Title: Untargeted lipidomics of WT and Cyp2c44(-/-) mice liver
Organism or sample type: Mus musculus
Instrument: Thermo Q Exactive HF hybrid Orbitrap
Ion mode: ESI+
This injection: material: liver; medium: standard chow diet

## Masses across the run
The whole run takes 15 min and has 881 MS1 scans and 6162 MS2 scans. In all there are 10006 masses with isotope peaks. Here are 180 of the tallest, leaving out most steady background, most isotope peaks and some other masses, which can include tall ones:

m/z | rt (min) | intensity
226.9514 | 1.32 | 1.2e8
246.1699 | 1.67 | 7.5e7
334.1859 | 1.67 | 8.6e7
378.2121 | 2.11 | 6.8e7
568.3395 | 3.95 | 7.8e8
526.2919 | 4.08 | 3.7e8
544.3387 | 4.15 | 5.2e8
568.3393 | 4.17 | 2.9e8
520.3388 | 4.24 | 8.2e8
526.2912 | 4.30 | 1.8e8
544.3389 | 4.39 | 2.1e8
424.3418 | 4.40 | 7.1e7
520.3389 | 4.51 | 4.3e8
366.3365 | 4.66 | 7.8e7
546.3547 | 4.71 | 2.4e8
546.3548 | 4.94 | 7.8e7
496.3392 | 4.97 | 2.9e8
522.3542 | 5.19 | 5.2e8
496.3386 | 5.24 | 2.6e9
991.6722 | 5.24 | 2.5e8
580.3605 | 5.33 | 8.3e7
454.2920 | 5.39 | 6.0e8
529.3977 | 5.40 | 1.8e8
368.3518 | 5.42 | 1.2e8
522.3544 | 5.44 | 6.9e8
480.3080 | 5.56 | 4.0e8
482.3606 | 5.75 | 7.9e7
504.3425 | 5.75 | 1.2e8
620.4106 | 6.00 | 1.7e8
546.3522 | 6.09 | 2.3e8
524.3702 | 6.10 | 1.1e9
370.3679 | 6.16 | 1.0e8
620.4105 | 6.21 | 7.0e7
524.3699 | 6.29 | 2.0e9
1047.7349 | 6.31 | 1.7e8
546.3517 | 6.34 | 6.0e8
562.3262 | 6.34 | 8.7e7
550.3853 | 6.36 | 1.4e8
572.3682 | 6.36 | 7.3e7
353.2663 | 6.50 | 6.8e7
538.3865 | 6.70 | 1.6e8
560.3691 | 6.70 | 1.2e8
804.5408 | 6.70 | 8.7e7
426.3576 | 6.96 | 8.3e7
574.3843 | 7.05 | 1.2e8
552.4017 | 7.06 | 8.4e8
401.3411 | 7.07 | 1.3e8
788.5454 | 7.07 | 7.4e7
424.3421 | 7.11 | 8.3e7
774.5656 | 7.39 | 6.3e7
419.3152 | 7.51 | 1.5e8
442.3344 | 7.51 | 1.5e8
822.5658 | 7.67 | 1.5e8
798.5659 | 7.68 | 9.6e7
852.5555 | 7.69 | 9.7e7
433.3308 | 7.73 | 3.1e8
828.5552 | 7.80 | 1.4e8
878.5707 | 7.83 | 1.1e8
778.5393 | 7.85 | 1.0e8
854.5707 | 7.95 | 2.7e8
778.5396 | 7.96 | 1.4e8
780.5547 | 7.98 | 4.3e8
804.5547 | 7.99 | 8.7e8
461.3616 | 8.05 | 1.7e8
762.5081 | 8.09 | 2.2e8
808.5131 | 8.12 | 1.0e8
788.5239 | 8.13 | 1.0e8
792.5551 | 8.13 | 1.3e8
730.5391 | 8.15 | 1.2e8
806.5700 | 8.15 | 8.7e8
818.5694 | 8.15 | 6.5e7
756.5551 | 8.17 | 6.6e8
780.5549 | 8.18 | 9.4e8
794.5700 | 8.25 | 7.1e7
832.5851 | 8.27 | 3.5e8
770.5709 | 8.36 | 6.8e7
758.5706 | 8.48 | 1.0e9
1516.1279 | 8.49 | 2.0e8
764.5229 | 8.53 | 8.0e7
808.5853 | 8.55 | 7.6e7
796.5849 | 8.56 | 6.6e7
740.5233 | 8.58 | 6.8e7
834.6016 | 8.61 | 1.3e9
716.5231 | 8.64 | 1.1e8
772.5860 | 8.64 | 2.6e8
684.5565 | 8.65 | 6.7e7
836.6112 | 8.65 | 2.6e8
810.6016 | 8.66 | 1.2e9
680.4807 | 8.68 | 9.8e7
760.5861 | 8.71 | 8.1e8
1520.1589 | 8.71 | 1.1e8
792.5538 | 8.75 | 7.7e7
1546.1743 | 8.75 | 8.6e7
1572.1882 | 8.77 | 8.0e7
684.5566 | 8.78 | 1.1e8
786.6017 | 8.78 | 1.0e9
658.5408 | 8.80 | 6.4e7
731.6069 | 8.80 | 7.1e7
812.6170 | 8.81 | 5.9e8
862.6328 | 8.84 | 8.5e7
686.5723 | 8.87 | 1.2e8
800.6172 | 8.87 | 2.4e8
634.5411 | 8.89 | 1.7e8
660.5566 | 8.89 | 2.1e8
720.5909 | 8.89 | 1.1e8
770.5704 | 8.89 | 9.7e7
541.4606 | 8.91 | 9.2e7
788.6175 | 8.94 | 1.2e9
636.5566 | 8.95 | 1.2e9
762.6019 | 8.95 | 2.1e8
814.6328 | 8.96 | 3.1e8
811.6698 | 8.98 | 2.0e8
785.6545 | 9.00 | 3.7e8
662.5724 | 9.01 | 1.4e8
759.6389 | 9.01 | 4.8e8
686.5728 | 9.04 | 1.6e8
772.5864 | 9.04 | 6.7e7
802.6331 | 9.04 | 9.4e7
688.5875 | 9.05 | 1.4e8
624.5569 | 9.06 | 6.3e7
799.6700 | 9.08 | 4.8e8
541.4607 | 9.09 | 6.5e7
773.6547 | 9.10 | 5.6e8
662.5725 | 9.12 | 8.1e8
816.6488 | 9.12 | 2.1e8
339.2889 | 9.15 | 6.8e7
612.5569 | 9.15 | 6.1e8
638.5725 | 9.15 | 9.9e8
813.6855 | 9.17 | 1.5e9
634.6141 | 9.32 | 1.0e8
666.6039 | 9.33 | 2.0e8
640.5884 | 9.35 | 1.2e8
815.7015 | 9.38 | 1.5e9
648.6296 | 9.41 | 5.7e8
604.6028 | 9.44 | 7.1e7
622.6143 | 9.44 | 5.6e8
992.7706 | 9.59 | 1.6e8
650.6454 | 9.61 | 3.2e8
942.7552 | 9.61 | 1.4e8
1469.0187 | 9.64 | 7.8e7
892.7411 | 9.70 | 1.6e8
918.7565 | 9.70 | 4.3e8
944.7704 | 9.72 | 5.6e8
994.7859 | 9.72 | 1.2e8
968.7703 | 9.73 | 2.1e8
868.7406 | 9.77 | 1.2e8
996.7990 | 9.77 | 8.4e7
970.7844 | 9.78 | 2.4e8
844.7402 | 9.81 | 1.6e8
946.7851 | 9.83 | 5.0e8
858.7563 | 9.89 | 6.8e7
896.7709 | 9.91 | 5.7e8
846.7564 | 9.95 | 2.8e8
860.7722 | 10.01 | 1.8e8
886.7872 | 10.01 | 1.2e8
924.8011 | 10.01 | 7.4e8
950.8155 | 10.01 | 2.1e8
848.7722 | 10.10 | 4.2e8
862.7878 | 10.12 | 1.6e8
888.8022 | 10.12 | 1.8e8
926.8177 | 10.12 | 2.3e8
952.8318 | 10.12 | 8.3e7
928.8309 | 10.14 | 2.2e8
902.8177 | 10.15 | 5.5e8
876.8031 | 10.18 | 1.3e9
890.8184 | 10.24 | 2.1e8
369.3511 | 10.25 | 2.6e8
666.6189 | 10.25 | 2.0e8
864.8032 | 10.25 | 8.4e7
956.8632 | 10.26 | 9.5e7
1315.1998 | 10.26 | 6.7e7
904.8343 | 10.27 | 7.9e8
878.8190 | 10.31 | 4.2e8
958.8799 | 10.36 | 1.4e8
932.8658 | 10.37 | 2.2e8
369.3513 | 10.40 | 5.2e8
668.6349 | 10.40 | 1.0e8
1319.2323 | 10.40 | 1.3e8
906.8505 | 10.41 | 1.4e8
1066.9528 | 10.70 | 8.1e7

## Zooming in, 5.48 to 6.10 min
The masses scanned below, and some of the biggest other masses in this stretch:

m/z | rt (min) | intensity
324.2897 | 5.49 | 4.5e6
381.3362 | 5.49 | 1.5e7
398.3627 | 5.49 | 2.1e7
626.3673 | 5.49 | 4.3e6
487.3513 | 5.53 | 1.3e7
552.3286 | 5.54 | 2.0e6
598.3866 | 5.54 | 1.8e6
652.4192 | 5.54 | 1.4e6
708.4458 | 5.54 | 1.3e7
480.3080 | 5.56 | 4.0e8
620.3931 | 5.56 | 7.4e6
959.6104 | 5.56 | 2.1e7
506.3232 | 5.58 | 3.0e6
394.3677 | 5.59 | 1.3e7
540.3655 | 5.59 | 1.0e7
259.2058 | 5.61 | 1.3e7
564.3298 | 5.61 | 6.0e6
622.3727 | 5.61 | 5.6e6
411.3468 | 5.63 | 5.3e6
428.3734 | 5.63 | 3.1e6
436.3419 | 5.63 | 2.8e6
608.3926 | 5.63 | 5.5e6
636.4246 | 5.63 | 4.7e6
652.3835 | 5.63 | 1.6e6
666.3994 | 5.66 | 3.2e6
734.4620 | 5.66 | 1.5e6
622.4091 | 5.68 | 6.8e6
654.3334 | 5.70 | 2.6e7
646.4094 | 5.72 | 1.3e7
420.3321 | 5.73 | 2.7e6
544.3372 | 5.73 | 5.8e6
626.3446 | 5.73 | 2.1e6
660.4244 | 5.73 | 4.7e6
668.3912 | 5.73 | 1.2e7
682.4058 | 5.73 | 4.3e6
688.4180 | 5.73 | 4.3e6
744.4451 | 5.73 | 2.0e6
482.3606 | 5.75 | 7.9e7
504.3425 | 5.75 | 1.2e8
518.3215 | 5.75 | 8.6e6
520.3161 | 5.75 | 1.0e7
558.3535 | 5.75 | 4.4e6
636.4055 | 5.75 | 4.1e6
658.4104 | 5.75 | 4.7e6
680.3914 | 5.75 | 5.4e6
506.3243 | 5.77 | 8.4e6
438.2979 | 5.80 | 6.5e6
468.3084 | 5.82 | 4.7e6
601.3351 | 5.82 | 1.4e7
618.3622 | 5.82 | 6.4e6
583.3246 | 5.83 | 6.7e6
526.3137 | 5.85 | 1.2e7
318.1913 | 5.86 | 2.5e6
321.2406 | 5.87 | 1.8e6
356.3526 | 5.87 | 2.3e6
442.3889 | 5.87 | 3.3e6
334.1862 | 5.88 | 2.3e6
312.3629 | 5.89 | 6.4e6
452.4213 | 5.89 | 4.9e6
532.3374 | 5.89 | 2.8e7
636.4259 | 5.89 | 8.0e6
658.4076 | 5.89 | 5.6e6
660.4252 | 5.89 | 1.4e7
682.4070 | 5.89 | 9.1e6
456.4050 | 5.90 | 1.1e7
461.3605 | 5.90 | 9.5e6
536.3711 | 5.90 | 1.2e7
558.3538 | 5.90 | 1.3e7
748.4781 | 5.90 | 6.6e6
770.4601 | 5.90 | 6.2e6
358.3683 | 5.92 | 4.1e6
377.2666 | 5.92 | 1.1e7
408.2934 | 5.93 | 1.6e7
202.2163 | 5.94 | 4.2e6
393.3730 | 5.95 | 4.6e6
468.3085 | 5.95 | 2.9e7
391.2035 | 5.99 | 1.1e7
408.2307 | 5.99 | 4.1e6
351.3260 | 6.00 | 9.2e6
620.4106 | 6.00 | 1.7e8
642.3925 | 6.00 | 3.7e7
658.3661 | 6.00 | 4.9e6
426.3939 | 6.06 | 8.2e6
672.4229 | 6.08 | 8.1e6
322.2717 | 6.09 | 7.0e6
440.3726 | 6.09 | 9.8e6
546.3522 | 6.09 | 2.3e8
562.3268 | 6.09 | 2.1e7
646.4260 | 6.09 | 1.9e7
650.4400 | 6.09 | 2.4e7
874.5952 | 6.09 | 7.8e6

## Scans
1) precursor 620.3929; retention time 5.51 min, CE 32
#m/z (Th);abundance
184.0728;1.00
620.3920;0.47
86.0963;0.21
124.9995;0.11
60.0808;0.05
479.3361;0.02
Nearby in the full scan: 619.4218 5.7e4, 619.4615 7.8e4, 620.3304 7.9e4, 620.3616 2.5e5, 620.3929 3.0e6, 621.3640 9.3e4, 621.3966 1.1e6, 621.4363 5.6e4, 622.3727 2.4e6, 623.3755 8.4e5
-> Composition C31H59NO9P+; not identified further. Class: Glycerophospholipids.
Fragment ions: 60.0808 C3H10N+ | 86.0963 C5H12N+ | 124.9995 C2H6O4P+ | 184.0728 C5H15NO4P+ | 620.3920 C31H59NO9P+ (precursor)

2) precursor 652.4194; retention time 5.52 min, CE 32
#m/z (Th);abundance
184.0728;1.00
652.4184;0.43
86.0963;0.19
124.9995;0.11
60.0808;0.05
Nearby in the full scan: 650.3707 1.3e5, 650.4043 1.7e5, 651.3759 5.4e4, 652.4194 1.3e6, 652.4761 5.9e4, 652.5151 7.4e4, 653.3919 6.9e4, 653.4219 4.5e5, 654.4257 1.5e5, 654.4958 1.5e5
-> Composition C32H63NO10P+; not identified further. Class: Glycerophospholipids.
Fragment ions: 60.0808 C3H10N+ | 86.0963 C5H12N+ | 124.9995 C2H6O4P+ | 184.0728 C5H15NO4P+ | 652.4184 C32H63NO10P+ (precursor)

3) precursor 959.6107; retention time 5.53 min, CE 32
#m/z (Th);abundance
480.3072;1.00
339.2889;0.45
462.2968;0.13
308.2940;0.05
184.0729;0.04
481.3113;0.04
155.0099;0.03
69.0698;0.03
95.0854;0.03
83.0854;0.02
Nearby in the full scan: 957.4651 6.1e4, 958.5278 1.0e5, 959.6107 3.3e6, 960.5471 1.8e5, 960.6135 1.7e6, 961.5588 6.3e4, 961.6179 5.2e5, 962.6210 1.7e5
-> Composition C46H93N2O14P2+; not identified further. Class: Glycerophospholipids.
Fragment ions: 184.0729 C5H15NO4P+ | 308.2940 C20H38NO+ | 339.2889 C21H39O3+

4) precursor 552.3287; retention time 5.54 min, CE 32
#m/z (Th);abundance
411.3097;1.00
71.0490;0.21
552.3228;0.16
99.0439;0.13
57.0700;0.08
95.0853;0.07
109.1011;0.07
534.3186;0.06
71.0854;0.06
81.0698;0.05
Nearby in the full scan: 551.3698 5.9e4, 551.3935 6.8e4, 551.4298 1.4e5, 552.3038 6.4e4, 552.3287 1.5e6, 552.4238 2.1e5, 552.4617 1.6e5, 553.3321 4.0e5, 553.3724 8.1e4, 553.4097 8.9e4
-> Composition C26H51NO9P+; not identified further. Class: Glycerophospholipids.
Fragment ions: 57.0700 C4H9+ | 71.0490 C4H7O+ | 71.0854 C5H11+ | 81.0698 C6H9+ | 95.0853 C7H11+ | 99.0439 C5H7O2+ | 109.1011 C8H13+ | 411.3097 C24H43O5+ | 534.3186 C26H49NO8P+ | 552.3228 C26H51NO9P+ (precursor)

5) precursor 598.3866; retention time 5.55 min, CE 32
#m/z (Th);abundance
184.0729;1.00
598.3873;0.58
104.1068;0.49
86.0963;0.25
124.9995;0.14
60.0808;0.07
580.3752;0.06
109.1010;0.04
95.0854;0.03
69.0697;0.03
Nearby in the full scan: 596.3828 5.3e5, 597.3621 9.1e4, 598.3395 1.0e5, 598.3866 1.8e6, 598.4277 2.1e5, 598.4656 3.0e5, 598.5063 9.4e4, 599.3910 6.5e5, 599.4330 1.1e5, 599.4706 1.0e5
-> [M+H]+ of LPC 24:5, C32H56NO7P (rule-based lipid annotation).
Fragment ions: 60.0808 C3H10N+ | 86.0963 C5H12N+ | 104.1068 C5H14NO+ | 109.1010 C8H13+ | 124.9995 C2H6O4P+ | 184.0729 C5H15NO4P+ | 580.3752 C32H55NO6P+ | 598.3873 C32H57NO7P+ (precursor)

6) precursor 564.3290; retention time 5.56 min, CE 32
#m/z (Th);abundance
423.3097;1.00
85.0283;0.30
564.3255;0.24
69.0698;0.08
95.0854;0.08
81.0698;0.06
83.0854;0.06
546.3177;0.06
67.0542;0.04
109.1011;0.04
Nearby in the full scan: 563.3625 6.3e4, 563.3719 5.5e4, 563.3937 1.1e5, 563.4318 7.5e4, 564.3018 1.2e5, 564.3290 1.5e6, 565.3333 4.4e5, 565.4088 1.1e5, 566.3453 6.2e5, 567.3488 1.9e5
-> Composition C27H51NO9P+; not identified further. Class: Glycerophospholipids.
Fragment ions: 67.0542 C5H7+ | 69.0698 C5H9+ | 81.0698 C6H9+ | 83.0854 C6H11+ | 85.0283 C4H5O2+ | 95.0854 C7H11+ | 109.1011 C8H13+ | 423.3097 C25H43O5+ | 546.3177 C27H49NO8P+ | 564.3255 C27H51NO9P+ (precursor)

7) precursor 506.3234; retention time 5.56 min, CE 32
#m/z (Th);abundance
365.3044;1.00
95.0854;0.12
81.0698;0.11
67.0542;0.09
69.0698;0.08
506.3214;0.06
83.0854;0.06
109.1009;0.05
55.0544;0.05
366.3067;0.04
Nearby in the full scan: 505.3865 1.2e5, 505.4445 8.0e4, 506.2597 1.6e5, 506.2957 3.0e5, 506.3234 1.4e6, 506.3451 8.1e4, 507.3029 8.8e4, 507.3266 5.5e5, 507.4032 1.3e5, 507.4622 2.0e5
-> Lipid: LPE 20:2 (C25H48NO7P, [M+H]+).
Fragment ions: 55.0544 C4H7+ | 67.0542 C5H7+ | 69.0698 C5H9+ | 81.0698 C6H9+ | 83.0854 C6H11+ | 95.0854 C7H11+ | 109.1009 C8H13+ | 365.3044 C23H41O3+ | 506.3214 C25H49NO7P+ (precursor)

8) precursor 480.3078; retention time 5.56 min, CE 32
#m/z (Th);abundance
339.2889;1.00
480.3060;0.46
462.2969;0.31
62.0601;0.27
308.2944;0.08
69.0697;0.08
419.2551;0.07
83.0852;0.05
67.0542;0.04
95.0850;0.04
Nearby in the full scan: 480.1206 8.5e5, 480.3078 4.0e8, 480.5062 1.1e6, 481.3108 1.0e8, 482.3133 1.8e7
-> lysophosphatidylethanolamine; LPE 18:1; C23H46NO7P; [M+H]+. The chain is known only by its carbons and double bonds.
Fragment ions: 62.0601 C2H8NO+ | 67.0542 C5H7+ | 69.0697 C5H9+ | 83.0852 C6H11+ | 308.2944 C20H38NO+ | 339.2889 C21H39O3+ | 419.2551 C21H40O6P+ | 462.2969 C23H45NO6P+ | 480.3060 C23H47NO7P+ (precursor)

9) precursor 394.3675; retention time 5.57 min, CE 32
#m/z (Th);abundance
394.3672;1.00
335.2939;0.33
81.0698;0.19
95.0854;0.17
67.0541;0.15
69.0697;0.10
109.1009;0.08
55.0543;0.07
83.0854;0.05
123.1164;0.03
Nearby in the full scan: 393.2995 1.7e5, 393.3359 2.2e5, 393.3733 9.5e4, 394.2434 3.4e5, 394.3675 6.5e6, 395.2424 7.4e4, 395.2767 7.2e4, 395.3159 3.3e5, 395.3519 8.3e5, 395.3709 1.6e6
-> Likely formula C25H48NO2 ([M]+, ion C25H48NO2+).
Fragment ions: 55.0543 C4H7+ | 67.0541 C5H7+ | 69.0697 C5H9+ | 81.0698 C6H9+ | 83.0854 C6H11+ | 95.0854 C7H11+ | 109.1009 C8H13+ | 335.2939 C22H39O2+ | 394.3672 C25H48NO2+ (precursor)

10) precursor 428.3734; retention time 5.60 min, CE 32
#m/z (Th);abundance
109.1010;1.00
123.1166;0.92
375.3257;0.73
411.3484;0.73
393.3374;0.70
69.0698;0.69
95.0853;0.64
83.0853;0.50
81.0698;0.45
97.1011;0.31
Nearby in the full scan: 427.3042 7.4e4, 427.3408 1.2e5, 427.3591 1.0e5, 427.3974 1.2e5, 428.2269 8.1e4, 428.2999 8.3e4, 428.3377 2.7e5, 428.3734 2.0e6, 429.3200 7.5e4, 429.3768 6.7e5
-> Likely formula C25H46O4 ([M+NH4]+, ion C25H50NO4+).
Fragment ions: 69.0698 C5H9+ | 81.0698 C6H9+ | 83.0853 C6H11+ | 95.0853 C7H11+ | 97.1011 C7H13+ | 109.1010 C8H13+ | 375.3257 C25H43O2+ | 393.3374 C25H45O3+ | 411.3484 C25H47O4+
Structure candidates for C25H46O4 [M+NH4]+, most likely first: 0.09 CCCCCCCCCCCCCCCCCC1(C)CC2(C)OC(=O)CC2OO1 (in silico) | 0.04 CCC1OC(=O)C(C)C(C)C(C)C(C)C(C)(C)CC(C)C(=O)C(C)C(O)C1(C)C | 0.87 not listed

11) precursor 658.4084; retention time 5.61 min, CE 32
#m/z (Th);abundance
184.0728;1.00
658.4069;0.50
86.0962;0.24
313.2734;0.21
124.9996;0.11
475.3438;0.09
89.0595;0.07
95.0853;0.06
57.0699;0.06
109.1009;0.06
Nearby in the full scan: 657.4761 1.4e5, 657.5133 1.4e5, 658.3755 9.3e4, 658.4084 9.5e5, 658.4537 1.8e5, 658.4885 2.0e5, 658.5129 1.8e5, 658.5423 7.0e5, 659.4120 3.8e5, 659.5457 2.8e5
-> Best ion formula, uncertain: C32H62NNaO9P+. This ion alone may not settle the call. The spectrum may be mixed.
Fragment ions: 57.0699 C4H9+ | 86.0962 C5H12N+ | 95.0853 C7H11+ | 109.1009 C8H13+ | 313.2734 C19H37O3+ | 658.4069 C32H62NNaO9P+ (precursor)

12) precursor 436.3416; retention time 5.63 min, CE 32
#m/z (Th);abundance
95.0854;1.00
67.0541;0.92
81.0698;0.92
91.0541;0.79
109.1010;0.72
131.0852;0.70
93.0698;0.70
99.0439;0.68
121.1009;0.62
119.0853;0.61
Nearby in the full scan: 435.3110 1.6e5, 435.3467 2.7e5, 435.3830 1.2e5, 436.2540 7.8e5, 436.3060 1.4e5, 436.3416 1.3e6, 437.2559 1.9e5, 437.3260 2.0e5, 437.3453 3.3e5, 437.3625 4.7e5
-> A weak lead: CAR 17:0, C24H47NO4, [M+Na]+. This ion alone may not settle the call.
Fragment ions: 67.0541 C5H7+ | 81.0698 C6H9+ | 91.0541 C7H7+ | 93.0698 C7H9+ | 95.0854 C7H11+ | 99.0439 C5H7O2+ | 109.1010 C8H13+ | 119.0853 C9H11+ | 131.0852 C10H11+

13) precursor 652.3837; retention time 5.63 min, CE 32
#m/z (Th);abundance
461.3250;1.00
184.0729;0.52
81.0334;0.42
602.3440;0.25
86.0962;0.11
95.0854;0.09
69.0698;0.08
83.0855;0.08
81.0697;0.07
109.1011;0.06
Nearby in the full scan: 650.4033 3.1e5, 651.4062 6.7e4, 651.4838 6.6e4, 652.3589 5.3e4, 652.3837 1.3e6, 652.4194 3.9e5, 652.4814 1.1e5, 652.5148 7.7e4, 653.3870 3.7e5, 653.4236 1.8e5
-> Low-mass fragments fit 109.1011 C8H13+, 95.0854 C7H11+, 86.0962 C5H12N+, 83.0855 C6H11+, 81.0697 C6H9+, 69.0698 C5H9+. Ranked ion formulas (unconfirmed): C31H59NO11P+ 0.25; C38H54NO8+ 0.15. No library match.

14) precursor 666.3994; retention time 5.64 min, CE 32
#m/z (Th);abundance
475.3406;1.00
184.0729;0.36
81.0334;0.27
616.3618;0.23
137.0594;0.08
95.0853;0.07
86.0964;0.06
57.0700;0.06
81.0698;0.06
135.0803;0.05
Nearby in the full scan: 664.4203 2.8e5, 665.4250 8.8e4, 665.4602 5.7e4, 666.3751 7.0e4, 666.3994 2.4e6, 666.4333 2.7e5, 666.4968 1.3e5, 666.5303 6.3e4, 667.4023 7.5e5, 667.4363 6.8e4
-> Low-mass fragments fit 95.0853 C7H11+, 86.0964 C5H12N+, 81.0698 C6H9+, 57.0700 C4H9+. Ranked ion formulas (unconfirmed): C32H61NO11P+ 0.34; C39H56NO8+ 0.14. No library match.

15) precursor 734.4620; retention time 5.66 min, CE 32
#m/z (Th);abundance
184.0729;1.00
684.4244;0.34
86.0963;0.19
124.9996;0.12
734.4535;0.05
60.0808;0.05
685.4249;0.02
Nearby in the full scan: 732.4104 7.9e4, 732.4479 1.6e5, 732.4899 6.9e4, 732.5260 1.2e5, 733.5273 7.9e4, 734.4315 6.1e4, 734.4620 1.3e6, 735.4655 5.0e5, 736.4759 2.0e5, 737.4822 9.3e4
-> Best ion formula, uncertain: C37H69NO11P+.
Fragment ions: 60.0808 C3H10N+ | 86.0963 C5H12N+ | 124.9996 C2H6O4P+ | 184.0729 C5H15NO4P+ | 684.4244 C36H63NO9P+ | 734.4535 C37H69NO11P+ (precursor)

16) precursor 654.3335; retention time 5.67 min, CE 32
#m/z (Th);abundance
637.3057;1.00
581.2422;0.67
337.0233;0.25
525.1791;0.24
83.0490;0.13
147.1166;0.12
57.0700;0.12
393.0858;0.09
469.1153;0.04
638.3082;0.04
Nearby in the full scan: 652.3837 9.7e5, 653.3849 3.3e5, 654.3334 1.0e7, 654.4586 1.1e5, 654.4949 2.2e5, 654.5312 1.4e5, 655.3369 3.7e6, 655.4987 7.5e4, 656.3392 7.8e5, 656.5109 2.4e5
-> [M+NH4]+ of C33H50O8P2; best candidate, uncertain: CC(C)(C)c1ccc(OP2(=O)OCC3(CO2)COP(=O)(Oc2ccc(C(C)(C)C)cc2C(C)(C)C)OC3)c(C(C)(C)C)c1.
Fragment ions: 57.0700 C4H9+ | 83.0490 C5H7O+ | 147.1166 C11H15+ | 393.0858 C15H23O8P2+ | 469.1153 C21H27O8P2+ | 525.1791 C25H35O8P2+ | 581.2422 C29H43O8P2+ | 637.3057 C33H51O8P2+
Structure candidates for C33H50O8P2 [M+NH4]+, most likely first: 0.51 CC(C)(C)c1ccc(OP2(=O)OCC3(CO2)COP(=O)(Oc2ccc(C(C)(C)C)cc2C(C)(C)C)OC3)c(C(C)(C)C)c1 | 0.49 not listed

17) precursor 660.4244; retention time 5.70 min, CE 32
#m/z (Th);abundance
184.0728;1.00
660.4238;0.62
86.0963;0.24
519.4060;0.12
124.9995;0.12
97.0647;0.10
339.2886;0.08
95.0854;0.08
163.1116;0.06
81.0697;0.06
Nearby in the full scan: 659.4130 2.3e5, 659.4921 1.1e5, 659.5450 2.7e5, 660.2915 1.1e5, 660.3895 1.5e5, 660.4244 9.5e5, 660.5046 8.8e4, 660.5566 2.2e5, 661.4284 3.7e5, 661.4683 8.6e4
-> Best ion formula, uncertain: C34H63NO9P+.
Fragment ions: 81.0697 C6H9+ | 86.0963 C5H12N+ | 95.0854 C7H11+ | 97.0647 C6H9O+ | 124.9995 C2H6O4P+ | 163.1116 C11H15O+ | 184.0728 C5H15NO4P+ | 339.2886 C21H39O3+ | 519.4060 C32H55O5+ | 660.4238 C34H63NO9P+ (precursor)

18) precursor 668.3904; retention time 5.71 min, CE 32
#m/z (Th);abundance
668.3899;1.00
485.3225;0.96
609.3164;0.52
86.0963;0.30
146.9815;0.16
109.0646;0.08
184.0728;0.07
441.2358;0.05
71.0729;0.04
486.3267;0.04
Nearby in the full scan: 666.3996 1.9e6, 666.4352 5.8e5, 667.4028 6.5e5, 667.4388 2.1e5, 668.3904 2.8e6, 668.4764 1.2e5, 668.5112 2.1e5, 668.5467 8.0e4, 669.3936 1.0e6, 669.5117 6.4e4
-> Best ion formula, uncertain: C33H60NNaO9P+.
Fragment ions: 86.0963 C5H12N+ | 109.0646 C7H9O+ | 146.9815 C2H5NaO4P+ | 441.2358 C21H39NaO6P+ | 609.3164 C30H51NaO9P+ | 668.3899 C33H60NNaO9P+ (precursor)

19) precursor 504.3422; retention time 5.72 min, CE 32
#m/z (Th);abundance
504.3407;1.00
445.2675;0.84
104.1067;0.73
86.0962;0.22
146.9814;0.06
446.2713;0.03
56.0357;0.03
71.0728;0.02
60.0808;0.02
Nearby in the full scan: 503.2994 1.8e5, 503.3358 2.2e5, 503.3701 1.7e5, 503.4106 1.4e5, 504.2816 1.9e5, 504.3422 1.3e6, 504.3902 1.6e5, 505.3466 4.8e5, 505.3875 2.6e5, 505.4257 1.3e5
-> A weak lead: LPC O-16:0, C24H52NO6P, [M+Na]+.
Fragment ions: 86.0962 C5H12N+ | 104.1067 C5H14NO+ | 146.9814 C2H5NaO4P+ | 445.2675 C21H43NaO6P+ | 504.3407 C24H52NNaO6P+ (precursor)

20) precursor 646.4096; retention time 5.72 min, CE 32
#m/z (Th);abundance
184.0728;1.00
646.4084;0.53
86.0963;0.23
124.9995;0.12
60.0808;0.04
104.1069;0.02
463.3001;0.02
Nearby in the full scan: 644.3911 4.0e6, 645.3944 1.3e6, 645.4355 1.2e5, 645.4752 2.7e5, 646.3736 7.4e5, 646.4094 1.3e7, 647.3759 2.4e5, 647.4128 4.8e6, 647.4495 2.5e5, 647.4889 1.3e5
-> Best ion formula, uncertain: C33H61NO9P+.
Fragment ions: 60.0808 C3H10N+ | 86.0963 C5H12N+ | 124.9995 C2H6O4P+ | 184.0728 C5H15NO4P+ | 646.4084 C33H61NO9P+ (precursor)

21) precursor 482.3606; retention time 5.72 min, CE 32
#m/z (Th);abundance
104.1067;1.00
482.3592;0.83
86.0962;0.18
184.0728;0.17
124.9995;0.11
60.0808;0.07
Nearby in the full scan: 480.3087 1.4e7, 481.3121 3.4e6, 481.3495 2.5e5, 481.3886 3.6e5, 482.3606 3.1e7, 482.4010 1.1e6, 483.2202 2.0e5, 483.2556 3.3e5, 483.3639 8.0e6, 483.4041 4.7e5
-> Comes out with scan 19, and together they fit one molecule, C24H52NO6P, as [M+Na]+ there and [M+H]+ here. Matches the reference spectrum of LPC O-16:0: C24H52NO6P, ion [M+H]+. (ether lysophosphatidylcholine).
Fragment ions: 60.0808 C3H10N+ | 86.0962 C5H12N+ | 104.1067 C5H14NO+ | 124.9995 C2H6O4P+ | 184.0728 C5H15NO4P+ | 482.3592 C24H53NO6P+ (precursor)

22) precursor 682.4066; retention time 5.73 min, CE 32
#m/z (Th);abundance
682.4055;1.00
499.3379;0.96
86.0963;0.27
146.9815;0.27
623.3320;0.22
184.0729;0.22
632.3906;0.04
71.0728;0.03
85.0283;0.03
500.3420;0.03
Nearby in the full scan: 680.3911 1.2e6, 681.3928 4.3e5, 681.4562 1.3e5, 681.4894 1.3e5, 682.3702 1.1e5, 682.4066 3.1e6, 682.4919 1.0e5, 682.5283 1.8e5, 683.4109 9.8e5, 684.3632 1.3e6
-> Likely formula C34H62NO9P ([M+Na]+, ion C34H62NNaO9P+). Class: Glycerophospholipids.
Fragment ions: 86.0963 C5H12N+ | 146.9815 C2H5NaO4P+ | 623.3320 C31H53NaO9P+ | 682.4055 C34H62NNaO9P+ (precursor)

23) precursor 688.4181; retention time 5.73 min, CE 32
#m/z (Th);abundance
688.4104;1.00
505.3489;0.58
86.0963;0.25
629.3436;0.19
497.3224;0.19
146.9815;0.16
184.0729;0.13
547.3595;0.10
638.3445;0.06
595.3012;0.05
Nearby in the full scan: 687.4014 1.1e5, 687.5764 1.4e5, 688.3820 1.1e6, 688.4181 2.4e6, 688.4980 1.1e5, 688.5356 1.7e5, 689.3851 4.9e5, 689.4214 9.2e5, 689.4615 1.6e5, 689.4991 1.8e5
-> Likely the lipid PC 25:1;O2 (C33H64NO10P, [M+Na]+). A better scan would help confirm this.
Fragment ions: 86.0963 C5H12N+ | 146.9815 C2H5NaO4P+ | 629.3436 C30H55NaO10P+ | 688.4104 C33H64NNaO10P+ (precursor)

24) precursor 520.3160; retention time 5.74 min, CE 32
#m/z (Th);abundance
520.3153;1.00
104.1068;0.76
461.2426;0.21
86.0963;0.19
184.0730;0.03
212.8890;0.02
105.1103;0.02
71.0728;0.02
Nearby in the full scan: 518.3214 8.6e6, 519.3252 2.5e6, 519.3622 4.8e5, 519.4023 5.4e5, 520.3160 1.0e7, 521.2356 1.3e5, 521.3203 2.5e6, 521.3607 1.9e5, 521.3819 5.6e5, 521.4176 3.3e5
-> Elutes with scan 21, and together they fit one molecule, C24H52NO6P, as [M+H]+ there and [M+K]+ here. A weak lead: LPC O-16:0, C24H52NO6P, [M+K]+. This ion alone may not settle the call.
Fragment ions: 86.0963 C5H12N+ | 104.1068 C5H14NO+ | 461.2426 C21H43KO6P+ | 520.3153 C24H52KNO6P+ (precursor)

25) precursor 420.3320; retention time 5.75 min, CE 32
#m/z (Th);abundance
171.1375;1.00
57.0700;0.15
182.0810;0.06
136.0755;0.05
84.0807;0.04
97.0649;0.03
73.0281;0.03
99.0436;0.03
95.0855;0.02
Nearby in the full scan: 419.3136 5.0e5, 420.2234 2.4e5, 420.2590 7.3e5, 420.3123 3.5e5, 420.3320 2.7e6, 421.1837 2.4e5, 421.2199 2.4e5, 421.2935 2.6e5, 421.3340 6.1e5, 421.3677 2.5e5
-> Likely Triethylene glycol bis(2-ethylhexanoate), CCCCC(CC)C(=O)OCCOCCOCCOC(=O)C(CC)CCCC (C22H42O6, [M+NH4]+).
Fragment ions: 57.0700 C4H9+ | 171.1375 C10H19O2+ | 182.0810 C9H12NO3+
Structure candidates for C22H42O6 [M+NH4]+, most likely first: 0.84 Triethylene glycol bis(2-ethylhexanoate), CCCCC(CC)C(=O)OCCOCCOCCOC(=O)C(CC)CCCC | 0.16 not listed

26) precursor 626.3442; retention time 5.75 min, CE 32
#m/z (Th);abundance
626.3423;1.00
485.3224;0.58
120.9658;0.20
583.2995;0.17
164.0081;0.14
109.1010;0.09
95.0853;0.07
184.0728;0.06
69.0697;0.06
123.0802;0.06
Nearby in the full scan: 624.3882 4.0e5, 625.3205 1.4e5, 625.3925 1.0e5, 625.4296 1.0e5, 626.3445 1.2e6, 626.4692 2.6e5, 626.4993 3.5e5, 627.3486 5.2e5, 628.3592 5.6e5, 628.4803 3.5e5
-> Precursor loses C2H8NO4P to 485.3224. Low-mass fragments fit 109.1010 C8H13+, 95.0853 C7H11+, 69.0697 C5H9+. No confident formula. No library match.

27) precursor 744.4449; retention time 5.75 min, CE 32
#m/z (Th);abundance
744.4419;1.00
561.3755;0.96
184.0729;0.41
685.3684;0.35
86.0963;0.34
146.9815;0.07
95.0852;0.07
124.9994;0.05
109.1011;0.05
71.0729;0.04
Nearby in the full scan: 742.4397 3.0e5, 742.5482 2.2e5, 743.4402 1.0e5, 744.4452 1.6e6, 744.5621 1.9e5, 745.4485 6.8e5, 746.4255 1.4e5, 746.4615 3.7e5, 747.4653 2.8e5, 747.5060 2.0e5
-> Precursor loses C3H9N to 685.3684. Low-mass fragments fit 95.0852 C7H11+, 86.0963 C5H12N+. No confident formula. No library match.

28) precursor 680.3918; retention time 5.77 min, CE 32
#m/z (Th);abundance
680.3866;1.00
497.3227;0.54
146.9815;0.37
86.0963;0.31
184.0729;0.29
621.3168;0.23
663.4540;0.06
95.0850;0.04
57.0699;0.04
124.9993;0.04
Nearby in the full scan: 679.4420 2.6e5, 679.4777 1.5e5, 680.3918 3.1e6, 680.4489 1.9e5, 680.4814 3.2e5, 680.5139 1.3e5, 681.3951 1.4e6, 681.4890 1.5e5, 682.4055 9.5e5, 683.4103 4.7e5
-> A weak lead: PC 26:4;O, C34H60NO9P, [M+Na]+.
Fragment ions: 57.0699 C4H9+ | 86.0963 C5H12N+ | 95.0850 C7H11+ | 146.9815 C2H5NaO4P+ | 621.3168 C31H51NaO9P+ | 680.3866 C34H60NNaO9P+ (precursor)

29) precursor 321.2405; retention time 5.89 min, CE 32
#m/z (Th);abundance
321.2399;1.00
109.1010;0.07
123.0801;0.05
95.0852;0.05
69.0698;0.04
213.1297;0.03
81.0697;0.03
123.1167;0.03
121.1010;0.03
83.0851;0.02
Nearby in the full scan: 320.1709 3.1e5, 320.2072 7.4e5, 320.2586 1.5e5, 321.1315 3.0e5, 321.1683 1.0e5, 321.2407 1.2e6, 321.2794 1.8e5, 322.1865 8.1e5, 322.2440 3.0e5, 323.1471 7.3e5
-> Composition C20H33O3+; not identified further. A better scan would help confirm this.
Fragment ions: 69.0698 C5H9+ | 81.0697 C6H9+ | 83.0851 C6H11+ | 95.0852 C7H11+ | 109.1010 C8H13+ | 321.2399 C20H33O3+ (precursor)

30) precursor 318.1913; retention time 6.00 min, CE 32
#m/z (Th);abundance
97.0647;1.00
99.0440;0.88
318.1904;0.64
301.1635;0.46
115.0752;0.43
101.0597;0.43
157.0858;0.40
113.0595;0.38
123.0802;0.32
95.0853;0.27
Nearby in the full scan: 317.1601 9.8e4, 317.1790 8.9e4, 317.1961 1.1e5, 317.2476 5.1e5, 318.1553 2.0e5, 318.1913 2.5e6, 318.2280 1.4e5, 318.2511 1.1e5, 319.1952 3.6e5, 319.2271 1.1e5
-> Composition C15H28NO6+; not identified further.
Fragment ions: 95.0853 C7H11+ | 97.0647 C6H9O+ | 99.0440 C5H7O2+ | 101.0597 C5H9O2+ | 113.0595 C6H9O2+ | 115.0752 C6H11O2+ | 157.0858 C8H13O3+ | 301.1635 C15H25O6+ | 318.1904 C15H28NO6+ (precursor)

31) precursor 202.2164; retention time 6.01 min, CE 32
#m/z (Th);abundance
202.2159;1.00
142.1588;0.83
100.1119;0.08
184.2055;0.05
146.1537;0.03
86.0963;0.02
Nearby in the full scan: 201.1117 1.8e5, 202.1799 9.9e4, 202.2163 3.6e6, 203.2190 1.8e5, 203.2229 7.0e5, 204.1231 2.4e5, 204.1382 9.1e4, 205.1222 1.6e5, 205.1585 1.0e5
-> Likely formula C12H27NO ([M+H]+, ion C12H28NO+). Class: Organonitrogen compounds.
Fragment ions: 100.1119 C6H14N+ | 142.1588 C9H20N+ | 184.2055 C12H26N+ | 202.2159 C12H28NO+ (precursor)
Structure candidates for C12H27NO [M+H]+, most likely first: 0.16 4-(dibutylamino)butan-2-ol, CCCCN(CCCC)CCC(C)O (in silico) | 0.84 not listed

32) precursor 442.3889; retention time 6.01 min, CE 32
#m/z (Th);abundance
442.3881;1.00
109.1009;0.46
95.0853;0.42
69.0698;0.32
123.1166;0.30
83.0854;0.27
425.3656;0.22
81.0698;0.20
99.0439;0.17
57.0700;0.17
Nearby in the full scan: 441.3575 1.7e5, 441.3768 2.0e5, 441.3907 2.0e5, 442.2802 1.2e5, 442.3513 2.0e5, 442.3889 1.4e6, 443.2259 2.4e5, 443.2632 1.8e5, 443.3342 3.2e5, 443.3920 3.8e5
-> Composition C26H52NO4+; not identified further.
Fragment ions: 57.0700 C4H9+ | 69.0698 C5H9+ | 81.0698 C6H9+ | 83.0854 C6H11+ | 95.0853 C7H11+ | 99.0439 C5H7O2+ | 109.1009 C8H13+ | 442.3881 C26H52NO4+ (precursor)

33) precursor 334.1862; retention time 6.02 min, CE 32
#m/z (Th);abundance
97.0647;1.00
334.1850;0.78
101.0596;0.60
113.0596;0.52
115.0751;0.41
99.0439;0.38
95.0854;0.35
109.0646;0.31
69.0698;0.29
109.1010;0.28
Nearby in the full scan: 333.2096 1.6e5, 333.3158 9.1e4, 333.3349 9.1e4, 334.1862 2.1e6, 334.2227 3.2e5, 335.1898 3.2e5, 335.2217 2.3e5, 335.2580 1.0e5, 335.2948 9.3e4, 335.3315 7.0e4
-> Likely formula C15H24O7 ([M+NH4]+, ion C15H28NO7+).
Fragment ions: 69.0698 C5H9+ | 95.0854 C7H11+ | 97.0647 C6H9O+ | 99.0439 C5H7O2+ | 101.0596 C5H9O2+ | 109.0646 C7H9O+ | 109.1010 C8H13+ | 113.0596 C6H9O2+ | 115.0751 C6H11O2+ | 334.1850 C15H28NO7+ (precursor)

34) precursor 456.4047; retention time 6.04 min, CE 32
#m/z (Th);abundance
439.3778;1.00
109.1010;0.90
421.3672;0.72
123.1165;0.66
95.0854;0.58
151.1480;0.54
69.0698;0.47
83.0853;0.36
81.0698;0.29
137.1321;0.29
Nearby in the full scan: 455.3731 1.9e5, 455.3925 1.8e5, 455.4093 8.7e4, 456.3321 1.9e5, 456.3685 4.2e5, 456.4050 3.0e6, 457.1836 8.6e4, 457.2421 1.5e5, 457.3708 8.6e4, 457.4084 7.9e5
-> Composition C27H54NO4+; not identified further.
Fragment ions: 69.0698 C5H9+ | 81.0698 C6H9+ | 83.0853 C6H11+ | 95.0854 C7H11+ | 109.1010 C8H13+ | 137.1321 C10H17+ | 151.1480 C11H19+ | 421.3672 C27H49O3+ | 439.3778 C27H51O4+

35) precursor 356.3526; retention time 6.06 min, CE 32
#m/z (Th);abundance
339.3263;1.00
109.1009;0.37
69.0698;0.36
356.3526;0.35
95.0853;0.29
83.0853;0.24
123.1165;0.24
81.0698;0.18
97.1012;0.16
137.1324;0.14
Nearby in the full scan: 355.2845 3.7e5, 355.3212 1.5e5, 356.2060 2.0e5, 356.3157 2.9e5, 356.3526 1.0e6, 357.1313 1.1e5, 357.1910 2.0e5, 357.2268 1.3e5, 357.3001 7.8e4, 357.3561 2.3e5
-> Likely formula C22H42O2 ([M+NH4]+, ion C22H46NO2+).
Fragment ions: 69.0698 C5H9+ | 81.0698 C6H9+ | 83.0853 C6H11+ | 95.0853 C7H11+ | 97.1012 C7H13+ | 109.1009 C8H13+ | 137.1324 C10H17+ | 339.3263 C22H43O2+ | 356.3526 C22H46NO2+ (precursor)

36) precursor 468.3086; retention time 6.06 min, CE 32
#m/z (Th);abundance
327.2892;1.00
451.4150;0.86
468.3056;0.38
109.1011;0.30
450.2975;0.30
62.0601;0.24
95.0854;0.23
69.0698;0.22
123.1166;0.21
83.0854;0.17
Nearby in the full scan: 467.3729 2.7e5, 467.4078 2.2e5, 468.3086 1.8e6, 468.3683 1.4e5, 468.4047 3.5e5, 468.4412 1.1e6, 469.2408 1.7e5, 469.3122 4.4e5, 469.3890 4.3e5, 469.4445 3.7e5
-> LPE 17:0, C22H46NO7P, [M+H]+; lysophosphatidylethanolamine by its class-specific fragments.
Fragment ions: 62.0601 C2H8NO+ | 69.0698 C5H9+ | 83.0854 C6H11+ | 95.0854 C7H11+ | 109.1011 C8H13+ | 327.2892 C20H39O3+ | 450.2975 C22H45NO6P+ | 468.3056 C22H47NO7P+ (precursor)

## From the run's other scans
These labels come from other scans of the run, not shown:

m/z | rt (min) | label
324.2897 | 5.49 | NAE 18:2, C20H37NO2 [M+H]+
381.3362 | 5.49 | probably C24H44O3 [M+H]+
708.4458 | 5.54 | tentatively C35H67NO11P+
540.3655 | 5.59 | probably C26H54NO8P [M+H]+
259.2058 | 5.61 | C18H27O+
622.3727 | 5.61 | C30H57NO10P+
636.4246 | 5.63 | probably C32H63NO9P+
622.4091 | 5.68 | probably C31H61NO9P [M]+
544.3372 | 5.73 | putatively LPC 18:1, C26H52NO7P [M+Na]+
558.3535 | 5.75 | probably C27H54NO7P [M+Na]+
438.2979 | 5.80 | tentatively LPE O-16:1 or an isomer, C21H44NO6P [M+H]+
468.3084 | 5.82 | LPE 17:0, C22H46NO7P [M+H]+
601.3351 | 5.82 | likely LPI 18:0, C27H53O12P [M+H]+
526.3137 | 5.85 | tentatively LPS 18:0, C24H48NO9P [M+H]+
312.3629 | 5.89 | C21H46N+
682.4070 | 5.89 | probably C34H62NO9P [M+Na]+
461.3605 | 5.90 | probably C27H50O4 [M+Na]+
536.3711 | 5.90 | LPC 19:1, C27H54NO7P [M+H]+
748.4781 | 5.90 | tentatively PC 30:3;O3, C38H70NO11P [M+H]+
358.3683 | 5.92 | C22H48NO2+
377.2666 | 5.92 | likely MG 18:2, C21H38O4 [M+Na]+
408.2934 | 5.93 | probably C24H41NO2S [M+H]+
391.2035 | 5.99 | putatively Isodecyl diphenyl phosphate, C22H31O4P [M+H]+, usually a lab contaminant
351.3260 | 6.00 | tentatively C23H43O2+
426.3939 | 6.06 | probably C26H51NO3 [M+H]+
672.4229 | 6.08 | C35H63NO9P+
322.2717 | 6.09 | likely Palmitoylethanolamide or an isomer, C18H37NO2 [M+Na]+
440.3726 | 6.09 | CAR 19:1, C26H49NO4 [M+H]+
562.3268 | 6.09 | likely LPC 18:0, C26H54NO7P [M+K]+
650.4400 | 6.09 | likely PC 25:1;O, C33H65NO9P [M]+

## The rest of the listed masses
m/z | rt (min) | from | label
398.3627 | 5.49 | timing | probably [M+NH4]+ of the molecule that gives 381.3362 (C24H44O3)
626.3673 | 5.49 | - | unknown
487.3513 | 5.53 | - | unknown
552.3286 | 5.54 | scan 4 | C26H51NO9P+
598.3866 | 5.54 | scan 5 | LPC 24:5, C32H56NO7P [M+H]+
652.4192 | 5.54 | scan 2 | C32H63NO10P+
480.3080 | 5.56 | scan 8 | LPE 18:1, C23H46NO7P [M+H]+
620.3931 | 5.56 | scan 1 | C31H59NO9P+
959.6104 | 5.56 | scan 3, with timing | probably [2M+H]+ of the molecule that gives 480.3080 (LPE 18:1)
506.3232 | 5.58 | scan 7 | LPE 20:2, C25H48NO7P [M+H]+
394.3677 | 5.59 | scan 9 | probably C25H48NO2 [M]+
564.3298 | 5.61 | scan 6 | C27H51NO9P+
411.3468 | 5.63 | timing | probably [M+H]+ of the molecule that gives 428.3734 (C25H46O4)
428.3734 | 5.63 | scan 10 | probably C25H46O4 [M+NH4]+
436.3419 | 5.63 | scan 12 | tentatively CAR 17:0, C24H47NO4 [M+Na]+
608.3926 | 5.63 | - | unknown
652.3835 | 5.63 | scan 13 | unknown
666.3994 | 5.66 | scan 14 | unknown
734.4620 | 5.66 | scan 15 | tentatively C37H69NO11P+
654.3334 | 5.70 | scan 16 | tentatively CC(C)(C)c1ccc(OP2(=O)OCC3(CO2)COP(=O)(Oc2ccc(C(C)(C)C)cc2C(C)(C)C)OC3)c(C(C)(C)C)c1, C33H50O8P2 [M+NH4]+, usually a lab contaminant
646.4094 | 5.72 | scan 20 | tentatively C33H61NO9P+
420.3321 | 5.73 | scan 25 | likely Triethylene glycol bis(2-ethylhexanoate), C22H42O6 [M+NH4]+, usually a lab contaminant
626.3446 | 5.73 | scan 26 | unknown
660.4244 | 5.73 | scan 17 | tentatively C34H63NO9P+
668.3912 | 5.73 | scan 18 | tentatively C33H60NNaO9P+
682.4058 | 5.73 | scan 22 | probably C34H62NO9P [M+Na]+
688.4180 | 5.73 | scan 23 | likely PC 25:1;O2, C33H64NO10P [M+Na]+
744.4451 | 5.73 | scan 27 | unknown
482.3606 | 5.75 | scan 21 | putatively LPC O-16:0, C24H52NO6P [M+H]+
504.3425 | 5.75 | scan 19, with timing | probably [M+Na]+ of the molecule that gives 482.3606 (putatively LPC O-16:0)
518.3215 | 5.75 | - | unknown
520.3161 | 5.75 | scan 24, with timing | probably [M+K]+ of the molecule that gives 482.3606 (putatively LPC O-16:0)
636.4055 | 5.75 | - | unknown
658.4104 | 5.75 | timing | probably [M+H]+ of the molecule that gives 680.3914 (tentatively PC 26:4;O)
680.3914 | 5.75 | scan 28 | tentatively PC 26:4;O, C34H60NO9P [M+Na]+
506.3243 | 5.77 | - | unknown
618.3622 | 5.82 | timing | probably [M+NH4]+ of the molecule that gives 601.3351 (likely LPI 18:0)
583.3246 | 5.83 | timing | probably [M+H-H2O]+ of the molecule that gives 601.3351 (likely LPI 18:0)
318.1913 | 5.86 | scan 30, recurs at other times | C15H28NO6+ (perhaps background, or a peak's tail)
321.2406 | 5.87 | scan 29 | probably C20H33O3+
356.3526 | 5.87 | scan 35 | probably C22H42O2 [M+NH4]+
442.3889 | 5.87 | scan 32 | C26H52NO4+
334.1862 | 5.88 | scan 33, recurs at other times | probably C15H24O7 [M+NH4]+ (perhaps background, or a peak's tail)
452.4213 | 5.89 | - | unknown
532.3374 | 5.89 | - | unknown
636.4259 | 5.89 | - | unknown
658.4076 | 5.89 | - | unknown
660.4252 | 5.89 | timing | probably [M+H]+ of the molecule that gives 682.4070 (C34H62NO9P)
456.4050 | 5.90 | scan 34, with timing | probably [M+NH4]+ of the molecule that gives 461.3605 (C27H50O4)
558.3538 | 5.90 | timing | probably [M+Na]+ of the molecule that gives 536.3711 (LPC 19:1)
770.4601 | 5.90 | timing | probably [M+Na]+ of the molecule that gives 748.4781 (tentatively PC 30:3;O3)
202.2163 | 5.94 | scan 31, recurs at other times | probably C12H27NO [M+H]+ (perhaps background, or a peak's tail)
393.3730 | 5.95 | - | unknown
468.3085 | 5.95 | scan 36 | LPE 17:0, C22H46NO7P [M+H]+
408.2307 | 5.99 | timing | probably [M+NH4]+ of the molecule that gives 391.2035 (putatively Isodecyl diphenyl phosphate), usually a lab contaminant
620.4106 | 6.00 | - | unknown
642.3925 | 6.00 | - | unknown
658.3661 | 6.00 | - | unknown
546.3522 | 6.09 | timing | probably [M+Na]+ of the molecule that gives 562.3268 (likely LPC 18:0)
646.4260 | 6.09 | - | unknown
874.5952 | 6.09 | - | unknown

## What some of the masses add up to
- At 5.49 min, 2 masses probably come from one molecule, C24H44O3: 381.3362 [M+H]+ and 398.3627 [M+NH4]+.
- At 5.56 min, 2 masses probably come from one molecule, LPE 18:1 (C23H46NO7P): 480.3080 [M+H]+ and 959.6104 [2M+H]+.
- At 5.63 min, 2 masses probably come from one molecule, C25H46O4: 428.3734 [M+NH4]+ and 411.3468 [M+H]+.
- At 5.75 min, 3 masses probably come from one molecule, putatively LPC O-16:0 (C24H52NO6P): 482.3606 [M+H]+, 504.3425 [M+Na]+ and 520.3161 [M+K]+.
- At 5.75 min, 2 masses probably come from one molecule, tentatively PC 26:4;O (C34H60NO9P): 680.3914 [M+Na]+ and 658.4104 [M+H]+.
- At 5.82 min, 3 masses probably come from one molecule, likely LPI 18:0 (C27H53O12P): 601.3351 [M+H]+, 618.3622 [M+NH4]+ and 583.3246 [M+H-H2O]+.
- At 5.89 min, 2 masses probably come from one molecule, C34H62NO9P: 682.4070 [M+Na]+ and 660.4252 [M+H]+.
- At 5.90 min, 2 masses probably come from one molecule, LPC 19:1 (C27H54NO7P): 536.3711 [M+H]+ and 558.3538 [M+Na]+.
- At 5.90 min, 2 masses probably come from one molecule, tentatively PC 30:3;O3 (C38H70NO11P): 748.4781 [M+H]+ and 770.4601 [M+Na]+.
- At 5.90 min, 2 masses probably come from one molecule, C27H50O4: 461.3605 [M+Na]+ and 456.4050 [M+NH4]+.
- At 5.99 min, 2 masses probably come from one molecule, putatively Isodecyl diphenyl phosphate (C22H31O4P), usually a lab contaminant: 391.2035 [M+H]+ and 408.2307 [M+NH4]+.
- At 6.09 min, 2 masses probably come from one molecule, likely LPC 18:0 (C26H54NO7P): 562.3268 [M+K]+ and 546.3522 [M+Na]+.